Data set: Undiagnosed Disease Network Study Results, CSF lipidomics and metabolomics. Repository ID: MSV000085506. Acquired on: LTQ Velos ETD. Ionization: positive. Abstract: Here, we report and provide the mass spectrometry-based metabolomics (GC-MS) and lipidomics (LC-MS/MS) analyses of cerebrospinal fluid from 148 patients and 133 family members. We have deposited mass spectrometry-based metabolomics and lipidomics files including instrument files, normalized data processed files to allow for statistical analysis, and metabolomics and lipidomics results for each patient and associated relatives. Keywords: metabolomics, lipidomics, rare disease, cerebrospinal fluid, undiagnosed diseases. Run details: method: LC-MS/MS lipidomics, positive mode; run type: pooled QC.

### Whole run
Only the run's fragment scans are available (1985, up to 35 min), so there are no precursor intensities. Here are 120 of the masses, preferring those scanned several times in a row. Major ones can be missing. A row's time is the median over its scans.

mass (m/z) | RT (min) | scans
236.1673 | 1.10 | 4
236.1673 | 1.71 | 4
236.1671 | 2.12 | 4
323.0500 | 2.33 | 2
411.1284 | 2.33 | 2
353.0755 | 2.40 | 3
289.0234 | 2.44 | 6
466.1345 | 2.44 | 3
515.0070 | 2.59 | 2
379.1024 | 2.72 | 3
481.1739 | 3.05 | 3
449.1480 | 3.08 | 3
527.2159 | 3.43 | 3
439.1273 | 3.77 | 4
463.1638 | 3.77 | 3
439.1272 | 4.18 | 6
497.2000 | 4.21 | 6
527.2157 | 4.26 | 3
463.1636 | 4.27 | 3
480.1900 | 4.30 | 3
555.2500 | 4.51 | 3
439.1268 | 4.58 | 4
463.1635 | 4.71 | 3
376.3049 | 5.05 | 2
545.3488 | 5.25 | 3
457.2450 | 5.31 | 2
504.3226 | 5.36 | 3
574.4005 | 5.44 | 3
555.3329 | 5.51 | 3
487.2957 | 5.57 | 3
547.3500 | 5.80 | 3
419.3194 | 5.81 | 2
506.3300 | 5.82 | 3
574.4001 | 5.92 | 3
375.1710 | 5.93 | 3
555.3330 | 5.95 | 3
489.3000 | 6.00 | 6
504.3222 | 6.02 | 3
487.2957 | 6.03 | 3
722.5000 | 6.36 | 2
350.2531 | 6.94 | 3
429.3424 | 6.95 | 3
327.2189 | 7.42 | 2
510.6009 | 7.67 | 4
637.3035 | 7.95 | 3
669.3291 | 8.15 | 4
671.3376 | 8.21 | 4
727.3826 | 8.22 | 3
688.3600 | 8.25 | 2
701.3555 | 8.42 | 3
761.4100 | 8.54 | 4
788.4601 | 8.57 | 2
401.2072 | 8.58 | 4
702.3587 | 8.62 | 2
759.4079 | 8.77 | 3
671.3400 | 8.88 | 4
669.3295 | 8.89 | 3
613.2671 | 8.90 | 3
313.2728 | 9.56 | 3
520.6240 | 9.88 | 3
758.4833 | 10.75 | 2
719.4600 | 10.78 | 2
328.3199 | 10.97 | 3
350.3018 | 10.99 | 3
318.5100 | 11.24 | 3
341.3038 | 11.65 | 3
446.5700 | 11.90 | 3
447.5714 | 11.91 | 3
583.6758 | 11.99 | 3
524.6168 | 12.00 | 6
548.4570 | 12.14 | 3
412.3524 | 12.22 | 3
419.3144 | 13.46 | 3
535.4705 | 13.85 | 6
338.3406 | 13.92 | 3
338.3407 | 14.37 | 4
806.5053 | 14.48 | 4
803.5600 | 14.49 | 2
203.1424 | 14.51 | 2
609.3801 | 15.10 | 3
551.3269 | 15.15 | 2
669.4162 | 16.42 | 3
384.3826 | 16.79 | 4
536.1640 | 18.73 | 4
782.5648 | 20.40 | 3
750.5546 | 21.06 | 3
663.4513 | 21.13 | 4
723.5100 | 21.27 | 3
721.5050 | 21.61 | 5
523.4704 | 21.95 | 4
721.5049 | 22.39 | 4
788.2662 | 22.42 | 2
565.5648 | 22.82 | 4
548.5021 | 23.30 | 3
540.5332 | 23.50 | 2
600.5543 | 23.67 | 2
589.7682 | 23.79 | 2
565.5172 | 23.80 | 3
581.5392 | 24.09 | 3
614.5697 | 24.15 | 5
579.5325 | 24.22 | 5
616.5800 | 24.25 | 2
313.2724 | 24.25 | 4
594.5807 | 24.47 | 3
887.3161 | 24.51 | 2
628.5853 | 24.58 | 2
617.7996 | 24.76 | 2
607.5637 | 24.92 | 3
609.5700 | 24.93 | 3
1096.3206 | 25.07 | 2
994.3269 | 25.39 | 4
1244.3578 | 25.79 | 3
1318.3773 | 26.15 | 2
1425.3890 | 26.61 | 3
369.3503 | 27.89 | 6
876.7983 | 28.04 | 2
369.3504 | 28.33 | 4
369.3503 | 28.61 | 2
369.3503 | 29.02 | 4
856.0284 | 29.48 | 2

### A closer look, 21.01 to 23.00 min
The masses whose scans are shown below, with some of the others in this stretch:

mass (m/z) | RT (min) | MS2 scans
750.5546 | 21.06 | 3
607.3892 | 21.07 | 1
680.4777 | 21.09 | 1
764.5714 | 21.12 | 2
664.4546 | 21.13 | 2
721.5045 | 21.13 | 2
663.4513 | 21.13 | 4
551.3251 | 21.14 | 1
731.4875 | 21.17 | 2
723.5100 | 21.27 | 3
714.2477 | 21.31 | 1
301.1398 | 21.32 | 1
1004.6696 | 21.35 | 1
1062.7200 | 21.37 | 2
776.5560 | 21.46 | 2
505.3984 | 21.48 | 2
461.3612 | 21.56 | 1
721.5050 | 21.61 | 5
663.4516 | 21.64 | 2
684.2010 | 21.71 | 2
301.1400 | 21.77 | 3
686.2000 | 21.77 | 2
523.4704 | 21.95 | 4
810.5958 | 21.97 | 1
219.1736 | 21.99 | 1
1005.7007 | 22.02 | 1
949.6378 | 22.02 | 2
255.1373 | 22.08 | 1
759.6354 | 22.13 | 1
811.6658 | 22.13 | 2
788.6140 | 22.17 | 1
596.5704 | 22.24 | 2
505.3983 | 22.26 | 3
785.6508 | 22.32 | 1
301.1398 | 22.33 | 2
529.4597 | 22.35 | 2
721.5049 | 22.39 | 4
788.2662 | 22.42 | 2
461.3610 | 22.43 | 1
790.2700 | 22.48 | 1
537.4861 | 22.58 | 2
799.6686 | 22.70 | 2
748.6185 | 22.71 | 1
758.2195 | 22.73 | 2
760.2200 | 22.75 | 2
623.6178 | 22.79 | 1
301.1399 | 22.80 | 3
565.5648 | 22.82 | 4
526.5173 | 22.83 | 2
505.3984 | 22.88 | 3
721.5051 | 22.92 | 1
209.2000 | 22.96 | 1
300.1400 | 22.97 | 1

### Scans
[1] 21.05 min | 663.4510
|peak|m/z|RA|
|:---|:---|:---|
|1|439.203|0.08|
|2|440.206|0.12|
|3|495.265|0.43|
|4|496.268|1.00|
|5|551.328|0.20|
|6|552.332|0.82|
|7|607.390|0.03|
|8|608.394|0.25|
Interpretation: Likely Tris(2,4-di-tert-butylphenyl)phosphate, CC(C)(C)c1ccc(OP(=O)(Oc2ccc(C(C)(C)C)cc2C(C)(C)C)Oc2ccc(C(C)(C)C)cc2C(C)(C)C)c(C(C)(C)C)c1 (C42H63O4P, [M+H]+). Confidence 0.71. Likely class: Organic phosphoric acids and derivatives.
Chance of each structure for C42H63O4P [M+H]+: Tris(2,4-di-tert-butylphenyl)phosphate, CC(C)(C)c1ccc(OP(=O)(Oc2ccc(C(C)(C)C)cc2C(C)(C)C)Oc2ccc(C(C)(C)C)cc2C(C)(C)C)c(C(C)(C)C)c1: 0.71 | something else: 0.29
Peak assignments: 551.328 C34H48O4P+ | 495.265 C30H40O4P+ | 439.203 C26H32O4P+

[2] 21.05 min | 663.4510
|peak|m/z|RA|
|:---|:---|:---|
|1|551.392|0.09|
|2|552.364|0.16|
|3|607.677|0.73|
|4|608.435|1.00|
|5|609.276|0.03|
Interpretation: Likely Tris(2,4-di-tert-butylphenyl)phosphate, CC(C)(C)c1ccc(OP(=O)(Oc2ccc(C(C)(C)C)cc2C(C)(C)C)Oc2ccc(C(C)(C)C)cc2C(C)(C)C)c(C(C)(C)C)c1 (C42H63O4P, [M+H]+). Confidence 0.77. Likely class: Organic phosphoric acids and derivatives. A better scan would help confirm this.
Chance of each structure for C42H63O4P [M+H]+: Tris(2,4-di-tert-butylphenyl)phosphate, CC(C)(C)c1ccc(OP(=O)(Oc2ccc(C(C)(C)C)cc2C(C)(C)C)Oc2ccc(C(C)(C)C)cc2C(C)(C)C)c(C(C)(C)C)c1: 0.77 | something else: 0.23

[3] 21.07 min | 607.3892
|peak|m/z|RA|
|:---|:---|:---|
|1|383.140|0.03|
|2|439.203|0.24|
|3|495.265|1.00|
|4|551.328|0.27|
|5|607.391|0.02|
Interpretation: C38H56O4P+; most likely C38H55O4P as [M+H]+. No structure assigned. Confidence 0.88. Likely class: Organic phosphoric acids and derivatives.
Chance of each structure for C38H55O4P [M+H]+: CC(C)(C)c1ccc(OP(=O)(Oc2ccc(C(C)(C)C)cc2C(C)(C)C)Oc2ccc(C(C)(C)C)cc2C(C)(C)C)cc1 (in silico): 0.16 | (2-tert-butylphenyl) bis(2,4-ditert-butylphenyl) phosphate, CC(C)(C)c1ccc(OP(=O)(Oc2ccccc2C(C)(C)C)Oc2ccc(C(C)(C)C)cc2C(C)(C)C)c(C(C)(C)C)c1: 0.04 | something else: 0.80
Peak assignments: 607.391 C38H56O4P+ (precursor) | 551.328 C34H48O4P+ | 495.265 C30H40O4P+ | 439.203 C26H32O4P+

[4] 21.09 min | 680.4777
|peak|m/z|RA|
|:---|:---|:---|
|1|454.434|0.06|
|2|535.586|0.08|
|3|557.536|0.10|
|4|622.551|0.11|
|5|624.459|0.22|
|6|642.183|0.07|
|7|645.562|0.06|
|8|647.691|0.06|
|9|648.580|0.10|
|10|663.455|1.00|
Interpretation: Elutes with scan 1, and together they fit one molecule, C42H63O4P, as [M+H]+ there and [M+NH4]+ here. So this ion is probably C42H67NO4P+.
Peak assignments: 663.455 C42H64O4P+

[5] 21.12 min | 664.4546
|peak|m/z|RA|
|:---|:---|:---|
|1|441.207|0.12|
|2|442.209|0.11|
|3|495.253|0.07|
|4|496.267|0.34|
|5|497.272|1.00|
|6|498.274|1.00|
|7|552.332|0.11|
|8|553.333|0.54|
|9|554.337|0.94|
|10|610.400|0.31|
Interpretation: Ion formula probably C42H64O4P+. The selected precursor is its M+1 isotope peak.

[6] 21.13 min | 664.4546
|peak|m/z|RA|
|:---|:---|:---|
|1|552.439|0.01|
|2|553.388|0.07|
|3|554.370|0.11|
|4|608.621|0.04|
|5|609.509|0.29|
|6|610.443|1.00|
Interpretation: Ion formula probably C42H64O4P+. The selected precursor is its M+1 isotope peak.

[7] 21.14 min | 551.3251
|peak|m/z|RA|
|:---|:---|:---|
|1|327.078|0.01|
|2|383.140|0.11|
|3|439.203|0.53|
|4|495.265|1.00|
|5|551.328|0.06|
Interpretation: C34H48O4P+; most likely C34H47O4P as [M+H]+. No structure assigned. Confidence 0.75.
Chance of each structure for C34H47O4P [M+H]+: bis(2,4-ditert-butylphenyl) phenyl phosphate, CC(C)(C)c1ccc(OP(=O)(Oc2ccccc2)Oc2ccc(C(C)(C)C)cc2C(C)(C)C)c(C(C)(C)C)c1: 0.28 | CC(C)(C)c1ccc(OP(=O)(Oc2ccc(C(C)(C)C)cc2)Oc2ccc(C(C)(C)C)cc2C(C)(C)C)cc1 (in silico): 0.03 | something else: 0.69
Peak assignments: 551.328 C34H48O4P+ (precursor) | 495.265 C30H40O4P+ | 439.203 C26H32O4P+ | 383.140 C22H24O4P+

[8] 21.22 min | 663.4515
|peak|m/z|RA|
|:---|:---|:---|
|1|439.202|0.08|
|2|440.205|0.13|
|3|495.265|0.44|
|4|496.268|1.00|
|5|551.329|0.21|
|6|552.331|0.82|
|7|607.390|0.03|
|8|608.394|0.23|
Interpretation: Likely Tris(2,4-di-tert-butylphenyl)phosphate, CC(C)(C)c1ccc(OP(=O)(Oc2ccc(C(C)(C)C)cc2C(C)(C)C)Oc2ccc(C(C)(C)C)cc2C(C)(C)C)c(C(C)(C)C)c1 (C42H63O4P, [M+H]+). Confidence 0.81. Likely class: Organic phosphoric acids and derivatives.
Chance of each structure for C42H63O4P [M+H]+: Tris(2,4-di-tert-butylphenyl)phosphate, CC(C)(C)c1ccc(OP(=O)(Oc2ccc(C(C)(C)C)cc2C(C)(C)C)Oc2ccc(C(C)(C)C)cc2C(C)(C)C)c(C(C)(C)C)c1: 0.81 | something else: 0.19
Peak assignments: 551.329 C34H48O4P+ | 495.265 C30H40O4P+ | 439.202 C26H32O4P+

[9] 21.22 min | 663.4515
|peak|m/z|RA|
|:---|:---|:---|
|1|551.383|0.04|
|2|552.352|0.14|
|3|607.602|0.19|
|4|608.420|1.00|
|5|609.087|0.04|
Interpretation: The ion is C42H64O4P+. A better scan would help confirm this.

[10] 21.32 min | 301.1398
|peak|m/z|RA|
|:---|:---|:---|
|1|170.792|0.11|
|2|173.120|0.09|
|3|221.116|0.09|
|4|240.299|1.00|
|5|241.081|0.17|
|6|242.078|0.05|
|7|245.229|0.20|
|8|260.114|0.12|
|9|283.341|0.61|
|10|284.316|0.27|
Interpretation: Ion formula probably C16H22NaO4+. A better scan would help confirm this.

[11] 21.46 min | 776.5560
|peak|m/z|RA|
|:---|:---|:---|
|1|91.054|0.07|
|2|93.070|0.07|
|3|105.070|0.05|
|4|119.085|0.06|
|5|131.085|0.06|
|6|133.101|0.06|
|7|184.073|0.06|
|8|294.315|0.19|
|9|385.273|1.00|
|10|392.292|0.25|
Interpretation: The ion is C45H79NO7P+. Confidence 1.00.
Peak assignments: 294.315 C20H40N+ | 184.073 C5H15NO4P+ | 133.101 C10H13+ | 131.085 C10H11+ | 119.085 C9H11+ | 105.070 C8H9+ | 93.070 C7H9+ | 91.054 C7H7+

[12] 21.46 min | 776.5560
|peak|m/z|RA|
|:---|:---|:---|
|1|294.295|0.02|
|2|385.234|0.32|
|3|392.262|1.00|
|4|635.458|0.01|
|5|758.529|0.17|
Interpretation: The ion is C45H79NO7P+. A better scan would help confirm this.

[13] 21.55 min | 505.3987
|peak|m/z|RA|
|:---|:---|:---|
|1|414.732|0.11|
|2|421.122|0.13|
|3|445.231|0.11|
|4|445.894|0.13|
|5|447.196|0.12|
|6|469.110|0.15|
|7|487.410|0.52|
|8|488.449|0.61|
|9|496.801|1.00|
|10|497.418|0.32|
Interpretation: Ion formula probably C30H53N2O4+. A better scan would help confirm this. Some main peaks are unassigned, so the spectrum may be mixed.

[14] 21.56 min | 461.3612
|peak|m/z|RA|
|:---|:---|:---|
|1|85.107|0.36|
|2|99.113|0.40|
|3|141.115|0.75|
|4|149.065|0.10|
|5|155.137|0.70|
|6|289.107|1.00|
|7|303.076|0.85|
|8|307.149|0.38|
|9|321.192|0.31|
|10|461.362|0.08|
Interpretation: Ion formula probably C29H49O4+. A better scan would help confirm this. Some main peaks are unassigned, so the spectrum may be mixed.

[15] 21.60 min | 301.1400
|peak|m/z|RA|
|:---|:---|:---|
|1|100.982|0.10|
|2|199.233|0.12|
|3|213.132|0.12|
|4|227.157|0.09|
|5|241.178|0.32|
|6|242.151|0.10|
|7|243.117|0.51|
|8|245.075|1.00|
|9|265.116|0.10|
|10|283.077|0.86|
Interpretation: Ion formula probably C16H22NaO4+. A better scan would help confirm this.

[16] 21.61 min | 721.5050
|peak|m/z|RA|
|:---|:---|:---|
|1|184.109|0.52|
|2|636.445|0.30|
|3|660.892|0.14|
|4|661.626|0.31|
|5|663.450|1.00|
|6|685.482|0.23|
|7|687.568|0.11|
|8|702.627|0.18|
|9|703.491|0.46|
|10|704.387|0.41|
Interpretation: Precursor loses H2O to 703.491, 2 H2O to 685.482.

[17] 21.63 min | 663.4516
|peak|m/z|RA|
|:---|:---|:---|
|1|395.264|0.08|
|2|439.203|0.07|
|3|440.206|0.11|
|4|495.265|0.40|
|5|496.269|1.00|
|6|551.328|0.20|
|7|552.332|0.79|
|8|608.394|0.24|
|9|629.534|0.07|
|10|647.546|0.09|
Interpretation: Likely Tris(2,4-di-tert-butylphenyl)phosphate, CC(C)(C)c1ccc(OP(=O)(Oc2ccc(C(C)(C)C)cc2C(C)(C)C)Oc2ccc(C(C)(C)C)cc2C(C)(C)C)c(C(C)(C)C)c1 (C42H63O4P, [M+H]+). Confidence 0.70. Likely class: Organic phosphoric acids and derivatives.
Chance of each structure for C42H63O4P [M+H]+: Tris(2,4-di-tert-butylphenyl)phosphate, CC(C)(C)c1ccc(OP(=O)(Oc2ccc(C(C)(C)C)cc2C(C)(C)C)Oc2ccc(C(C)(C)C)cc2C(C)(C)C)c(C(C)(C)C)c1: 0.70 | something else: 0.30
Peak assignments: 551.328 C34H48O4P+ | 495.265 C30H40O4P+ | 439.203 C26H32O4P+

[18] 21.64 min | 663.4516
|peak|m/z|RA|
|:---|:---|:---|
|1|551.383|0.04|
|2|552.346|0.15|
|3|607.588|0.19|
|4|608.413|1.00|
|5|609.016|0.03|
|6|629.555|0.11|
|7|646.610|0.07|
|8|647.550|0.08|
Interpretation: Likely Tris(2,4-di-tert-butylphenyl)phosphate, CC(C)(C)c1ccc(OP(=O)(Oc2ccc(C(C)(C)C)cc2C(C)(C)C)Oc2ccc(C(C)(C)C)cc2C(C)(C)C)c(C(C)(C)C)c1 (C42H63O4P, [M+H]+). Confidence 0.77. Likely class: Organic phosphoric acids and derivatives. A better scan would help confirm this.
Chance of each structure for C42H63O4P [M+H]+: Tris(2,4-di-tert-butylphenyl)phosphate, CC(C)(C)c1ccc(OP(=O)(Oc2ccc(C(C)(C)C)cc2C(C)(C)C)Oc2ccc(C(C)(C)C)cc2C(C)(C)C)c(C(C)(C)C)c1: 0.77 | something else: 0.23

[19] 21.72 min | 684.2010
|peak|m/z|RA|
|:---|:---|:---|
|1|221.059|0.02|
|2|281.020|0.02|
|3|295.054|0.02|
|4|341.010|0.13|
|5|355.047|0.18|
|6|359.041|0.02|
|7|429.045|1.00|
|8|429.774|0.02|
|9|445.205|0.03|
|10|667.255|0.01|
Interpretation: Reads as siloxane background ion. A better scan would help confirm this. Confidence 0.93.

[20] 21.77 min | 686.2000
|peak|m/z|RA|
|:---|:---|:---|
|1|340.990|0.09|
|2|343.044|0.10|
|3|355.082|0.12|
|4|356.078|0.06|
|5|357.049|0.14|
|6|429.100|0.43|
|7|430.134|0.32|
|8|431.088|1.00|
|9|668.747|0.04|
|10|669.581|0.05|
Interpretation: Reads as siloxane background ion. A better scan would help confirm this. Confidence 0.93.

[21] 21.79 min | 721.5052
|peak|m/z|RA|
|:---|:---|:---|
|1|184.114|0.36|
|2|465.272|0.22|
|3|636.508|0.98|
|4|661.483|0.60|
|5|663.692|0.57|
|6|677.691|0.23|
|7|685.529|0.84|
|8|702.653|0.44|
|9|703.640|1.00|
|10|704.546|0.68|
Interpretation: Precursor loses HCl to 685.529, C2H4O2 to 661.483.

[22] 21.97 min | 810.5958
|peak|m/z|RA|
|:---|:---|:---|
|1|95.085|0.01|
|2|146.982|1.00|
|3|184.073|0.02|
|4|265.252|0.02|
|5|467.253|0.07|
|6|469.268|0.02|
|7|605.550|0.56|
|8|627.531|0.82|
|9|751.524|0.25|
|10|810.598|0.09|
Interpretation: Ion formula probably C44H86NNaO8P+. A better scan would help confirm this. Confidence 0.83.
Peak assignments: 810.598 C44H86NNaO8P+ (precursor) | 751.524 C41H77NaO8P+ | 467.253 C23H41NaO6P+ | 146.982 C2H5NaO4P+

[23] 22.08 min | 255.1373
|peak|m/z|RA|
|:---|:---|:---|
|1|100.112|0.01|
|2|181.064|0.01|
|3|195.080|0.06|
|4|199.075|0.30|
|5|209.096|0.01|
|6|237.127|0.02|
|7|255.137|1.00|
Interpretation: Ion formula probably C17H19O2+. Confidence 0.86.
Peak assignments: 255.137 C17H19O2+ (precursor) | 237.127 C17H17O+ | 199.075 C13H11O2+ | 195.080 C14H11O+

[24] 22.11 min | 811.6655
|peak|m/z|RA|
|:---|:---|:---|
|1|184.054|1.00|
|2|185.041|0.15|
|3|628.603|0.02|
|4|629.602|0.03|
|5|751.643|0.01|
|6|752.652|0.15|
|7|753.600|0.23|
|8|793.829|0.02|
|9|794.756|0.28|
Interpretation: Ion formula probably C47H92N2O6P+. A better scan would help confirm this. Some main peaks are unassigned, so the spectrum may be mixed.

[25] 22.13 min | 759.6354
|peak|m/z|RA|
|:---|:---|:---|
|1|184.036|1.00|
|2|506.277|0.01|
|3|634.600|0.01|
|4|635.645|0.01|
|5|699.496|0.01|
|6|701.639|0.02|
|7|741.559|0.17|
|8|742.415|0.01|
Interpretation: Tentatively the lipid SM 38:1;O2 (C43H87N2O6P, [M+H]+). Confidence 0.57.
Peak assignments: 184.036 C4H11NO5P+

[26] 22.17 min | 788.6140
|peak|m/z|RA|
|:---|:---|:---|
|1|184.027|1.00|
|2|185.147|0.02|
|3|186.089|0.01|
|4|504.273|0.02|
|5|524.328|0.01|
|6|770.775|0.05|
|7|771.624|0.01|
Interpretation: Ion formula probably C44H87NO8P+. A better scan would help confirm this. Confidence 0.72.

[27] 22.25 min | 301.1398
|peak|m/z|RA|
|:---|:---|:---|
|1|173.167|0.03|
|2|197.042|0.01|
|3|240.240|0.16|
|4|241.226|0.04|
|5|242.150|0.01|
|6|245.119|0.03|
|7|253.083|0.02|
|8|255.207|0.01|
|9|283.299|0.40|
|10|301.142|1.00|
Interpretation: Ion formula probably C16H22NaO4+. A better scan would help confirm this.

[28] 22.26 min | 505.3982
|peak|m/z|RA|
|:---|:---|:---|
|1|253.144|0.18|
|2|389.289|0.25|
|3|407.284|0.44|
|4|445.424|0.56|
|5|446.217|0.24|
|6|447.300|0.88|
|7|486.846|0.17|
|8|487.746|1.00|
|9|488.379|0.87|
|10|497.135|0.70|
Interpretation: Ion formula probably C30H53N2O4+. A better scan would help confirm this.

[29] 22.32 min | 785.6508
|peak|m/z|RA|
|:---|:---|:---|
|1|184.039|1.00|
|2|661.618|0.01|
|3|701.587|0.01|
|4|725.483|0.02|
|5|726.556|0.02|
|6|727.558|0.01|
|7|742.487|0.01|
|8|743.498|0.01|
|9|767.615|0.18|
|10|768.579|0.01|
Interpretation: The ion is C45H90N2O6P+. Confidence 0.95.
Peak assignments: 184.039 C11H6NO2+

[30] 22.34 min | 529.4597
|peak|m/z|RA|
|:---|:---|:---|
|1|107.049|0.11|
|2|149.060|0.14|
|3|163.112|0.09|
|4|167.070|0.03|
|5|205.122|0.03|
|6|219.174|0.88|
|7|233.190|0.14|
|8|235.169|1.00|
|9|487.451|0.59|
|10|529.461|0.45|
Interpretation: Ion formula probably C35H61O3+. Confidence 0.66.
Chance of each structure for C35H60O3 [M+H]+: CCCCCCCCCCCCCCCCCCOC(=O)C=Cc1cc(C(C)(C)C)c(O)c(C(C)(C)C)c1: 0.12 | something else: 0.88
Peak assignments: 529.461 C35H61O3+ (precursor) | 487.451 C33H59O2+ | 235.169 C15H23O2+ | 233.190 C16H25O+ | 219.174 C15H23O+ | 163.112 C11H15O+ | 149.060 C9H9O2+ | 107.049 C7H7O+

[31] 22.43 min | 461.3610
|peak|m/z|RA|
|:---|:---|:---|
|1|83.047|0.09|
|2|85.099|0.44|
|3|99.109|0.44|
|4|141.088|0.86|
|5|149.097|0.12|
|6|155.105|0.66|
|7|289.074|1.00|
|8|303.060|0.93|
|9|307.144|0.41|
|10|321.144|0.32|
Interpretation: Ion formula probably C29H49O4+. A better scan would help confirm this. Some main peaks are unassigned, so the spectrum may be mixed.

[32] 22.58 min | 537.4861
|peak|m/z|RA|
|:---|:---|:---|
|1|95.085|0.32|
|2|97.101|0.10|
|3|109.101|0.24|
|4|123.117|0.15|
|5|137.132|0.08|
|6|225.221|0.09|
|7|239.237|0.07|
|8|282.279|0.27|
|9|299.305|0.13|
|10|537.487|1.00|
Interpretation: Fragments with one fitting formula: 137.132 C10H17+, 123.117 C9H15+, 109.101 C8H13+, 97.101 C7H13+, 95.085 C7H11+.

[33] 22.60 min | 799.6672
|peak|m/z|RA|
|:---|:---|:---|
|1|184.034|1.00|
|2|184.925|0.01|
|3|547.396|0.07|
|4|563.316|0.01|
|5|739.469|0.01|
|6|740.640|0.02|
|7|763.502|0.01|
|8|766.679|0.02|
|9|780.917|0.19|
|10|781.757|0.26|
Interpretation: The ion is C46H92N2O6P+. A better scan would help confirm this. Some main peaks are unassigned, so the spectrum may be mixed.

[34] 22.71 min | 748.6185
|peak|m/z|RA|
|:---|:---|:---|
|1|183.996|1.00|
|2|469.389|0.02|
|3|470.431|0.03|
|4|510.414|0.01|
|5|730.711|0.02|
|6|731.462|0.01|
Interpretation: Ion formula probably C42H87NO7P+. A better scan would help confirm this.

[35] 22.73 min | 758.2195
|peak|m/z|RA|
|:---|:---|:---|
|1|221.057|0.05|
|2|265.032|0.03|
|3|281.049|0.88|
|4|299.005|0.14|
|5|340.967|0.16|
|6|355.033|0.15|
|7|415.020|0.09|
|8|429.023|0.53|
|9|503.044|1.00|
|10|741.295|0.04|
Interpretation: Reads as siloxane background ion. A better scan would help confirm this. Confidence 0.93.

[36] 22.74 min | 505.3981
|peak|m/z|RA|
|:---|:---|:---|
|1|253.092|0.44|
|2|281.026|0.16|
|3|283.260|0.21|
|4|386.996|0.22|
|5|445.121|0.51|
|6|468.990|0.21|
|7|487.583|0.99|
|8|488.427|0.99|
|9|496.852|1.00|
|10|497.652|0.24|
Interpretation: Ion formula probably C30H53N2O4+. A better scan would help confirm this. Some main peaks are unassigned, so the spectrum may be mixed.

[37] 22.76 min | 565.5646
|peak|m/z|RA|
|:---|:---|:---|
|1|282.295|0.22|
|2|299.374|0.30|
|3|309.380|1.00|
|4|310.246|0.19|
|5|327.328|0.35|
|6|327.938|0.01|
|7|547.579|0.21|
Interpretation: The ion is C36H73N2O2+. A better scan would help confirm this. Some main peaks are unassigned, so the spectrum may be mixed.

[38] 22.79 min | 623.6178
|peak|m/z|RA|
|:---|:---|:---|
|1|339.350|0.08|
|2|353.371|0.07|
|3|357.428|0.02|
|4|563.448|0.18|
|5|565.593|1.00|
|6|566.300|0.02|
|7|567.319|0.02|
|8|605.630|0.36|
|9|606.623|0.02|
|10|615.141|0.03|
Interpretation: Reads as inorganic or metal-containing ion. A better scan would help confirm this. Confidence 0.78.

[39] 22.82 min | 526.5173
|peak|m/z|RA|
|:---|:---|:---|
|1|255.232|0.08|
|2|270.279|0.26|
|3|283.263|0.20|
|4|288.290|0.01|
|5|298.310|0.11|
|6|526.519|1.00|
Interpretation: C33H68NO3+; most likely C33H67NO3 as [M+H]+. No structure assigned. Confidence 0.88. Likely class: Fatty Acyls.
Peak assignments: 526.519 C33H68NO3+ (precursor) | 298.310 C19H40NO+ | 288.290 C17H38NO2+ | 283.263 C18H35O2+ | 270.279 C17H36NO+ | 255.232 C16H31O2+

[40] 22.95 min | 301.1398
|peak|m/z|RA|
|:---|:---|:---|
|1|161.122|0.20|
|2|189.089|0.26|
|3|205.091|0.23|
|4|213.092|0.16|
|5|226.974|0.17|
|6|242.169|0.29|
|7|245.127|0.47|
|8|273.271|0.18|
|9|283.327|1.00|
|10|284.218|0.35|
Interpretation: Ion formula probably C16H22NaO4+. This ion alone may not settle the call.

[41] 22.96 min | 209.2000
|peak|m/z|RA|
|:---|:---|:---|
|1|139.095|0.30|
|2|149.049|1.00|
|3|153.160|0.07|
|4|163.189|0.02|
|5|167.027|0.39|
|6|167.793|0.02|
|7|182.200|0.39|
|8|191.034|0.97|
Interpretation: Ion formula probably C13H25N2+. A better scan would help confirm this. Some main peaks are unassigned, so the spectrum may be mixed.

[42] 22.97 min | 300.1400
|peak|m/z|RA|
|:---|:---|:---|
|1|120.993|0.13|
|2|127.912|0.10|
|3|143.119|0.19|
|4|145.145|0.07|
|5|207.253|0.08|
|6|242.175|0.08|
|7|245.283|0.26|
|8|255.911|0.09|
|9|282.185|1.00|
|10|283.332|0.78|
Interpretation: Fragments with one fitting formula: 145.145 C6H17N4+, 143.119 C7H15N2O+.

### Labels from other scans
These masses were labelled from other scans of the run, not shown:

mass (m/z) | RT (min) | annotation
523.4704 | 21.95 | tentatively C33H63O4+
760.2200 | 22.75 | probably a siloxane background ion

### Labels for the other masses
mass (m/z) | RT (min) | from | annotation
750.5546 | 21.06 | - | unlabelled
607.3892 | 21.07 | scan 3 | probably C38H55O4P [M+H]+
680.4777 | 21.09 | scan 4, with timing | probably [M+NH4]+ of the molecule that gives 663.4513 (likely Tris(2,4-di-tert-butylphenyl)phosphate), usually a lab contaminant
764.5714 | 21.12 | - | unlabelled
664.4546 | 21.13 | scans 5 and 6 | perhaps an isotope peak of C42H64O4P+
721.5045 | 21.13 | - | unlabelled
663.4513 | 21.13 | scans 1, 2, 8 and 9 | likely Tris(2,4-di-tert-butylphenyl)phosphate, C42H63O4P [M+H]+, usually a lab contaminant
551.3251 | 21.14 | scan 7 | probably C34H47O4P [M+H]+
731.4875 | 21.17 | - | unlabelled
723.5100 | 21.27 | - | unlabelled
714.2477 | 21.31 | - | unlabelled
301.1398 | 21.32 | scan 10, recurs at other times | tentatively C16H22NaO4+ (perhaps background, or a peak's tail)
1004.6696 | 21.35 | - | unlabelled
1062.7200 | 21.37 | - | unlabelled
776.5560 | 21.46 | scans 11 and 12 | C45H79NO7P+
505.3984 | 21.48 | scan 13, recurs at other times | tentatively C30H53N2O4+ (the spectrum may be mixed) (perhaps background, or a peak's tail)
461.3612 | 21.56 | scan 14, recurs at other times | tentatively C29H49O4+ (the spectrum may be mixed) (perhaps background, or a peak's tail)
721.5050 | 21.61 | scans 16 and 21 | unlabelled
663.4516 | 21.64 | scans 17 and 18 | likely Tris(2,4-di-tert-butylphenyl)phosphate, C42H63O4P [M+H]+, usually a lab contaminant
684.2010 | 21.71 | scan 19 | probably a siloxane background ion
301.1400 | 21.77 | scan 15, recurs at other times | tentatively C16H22NaO4+ (perhaps background, or a peak's tail)
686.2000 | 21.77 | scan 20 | probably a siloxane background ion
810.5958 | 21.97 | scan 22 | tentatively C44H86NNaO8P+
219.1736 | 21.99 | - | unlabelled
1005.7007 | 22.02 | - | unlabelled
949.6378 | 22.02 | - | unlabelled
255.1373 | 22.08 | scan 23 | tentatively C17H19O2+
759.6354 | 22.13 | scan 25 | tentatively SM 38:1;O2, C43H87N2O6P [M+H]+
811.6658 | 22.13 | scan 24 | tentatively C47H92N2O6P+ (the spectrum may be mixed)
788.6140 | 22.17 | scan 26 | tentatively C44H87NO8P+
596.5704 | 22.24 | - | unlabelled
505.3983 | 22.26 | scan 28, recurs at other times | tentatively C30H53N2O4+ (perhaps background, or a peak's tail)
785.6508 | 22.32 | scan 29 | C45H90N2O6P+
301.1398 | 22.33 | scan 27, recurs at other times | tentatively C16H22NaO4+ (perhaps background, or a peak's tail)
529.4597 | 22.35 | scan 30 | tentatively C35H61O3+
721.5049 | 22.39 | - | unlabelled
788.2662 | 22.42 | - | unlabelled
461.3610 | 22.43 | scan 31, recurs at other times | tentatively C29H49O4+ (the spectrum may be mixed) (perhaps background, or a peak's tail)
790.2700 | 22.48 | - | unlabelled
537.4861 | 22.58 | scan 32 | unlabelled
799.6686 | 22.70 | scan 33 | probably C46H92N2O6P+ (the spectrum may be mixed)
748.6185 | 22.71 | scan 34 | tentatively C42H87NO7P+
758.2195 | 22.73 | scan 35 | probably a siloxane background ion
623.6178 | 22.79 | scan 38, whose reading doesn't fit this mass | unlabelled
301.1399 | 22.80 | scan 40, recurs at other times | tentatively C16H22NaO4+ (perhaps background, or a peak's tail)
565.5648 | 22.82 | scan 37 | probably C36H73N2O2+ (the spectrum may be mixed)
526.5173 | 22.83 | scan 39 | probably C33H67NO3 [M+H]+
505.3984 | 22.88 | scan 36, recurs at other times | tentatively C30H53N2O4+ (the spectrum may be mixed) (perhaps background, or a peak's tail)
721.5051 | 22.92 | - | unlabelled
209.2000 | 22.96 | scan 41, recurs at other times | tentatively C13H25N2+ (the spectrum may be mixed) (perhaps background, or a peak's tail)
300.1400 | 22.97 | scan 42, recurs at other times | unlabelled (perhaps background, or a peak's tail)

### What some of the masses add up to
- At 21.13 min, 2 masses probably come from one molecule, likely Tris(2,4-di-tert-butylphenyl)phosphate (C42H63O4P), usually a lab contaminant: 663.4513 [M+H]+ and 680.4777 [M+NH4]+.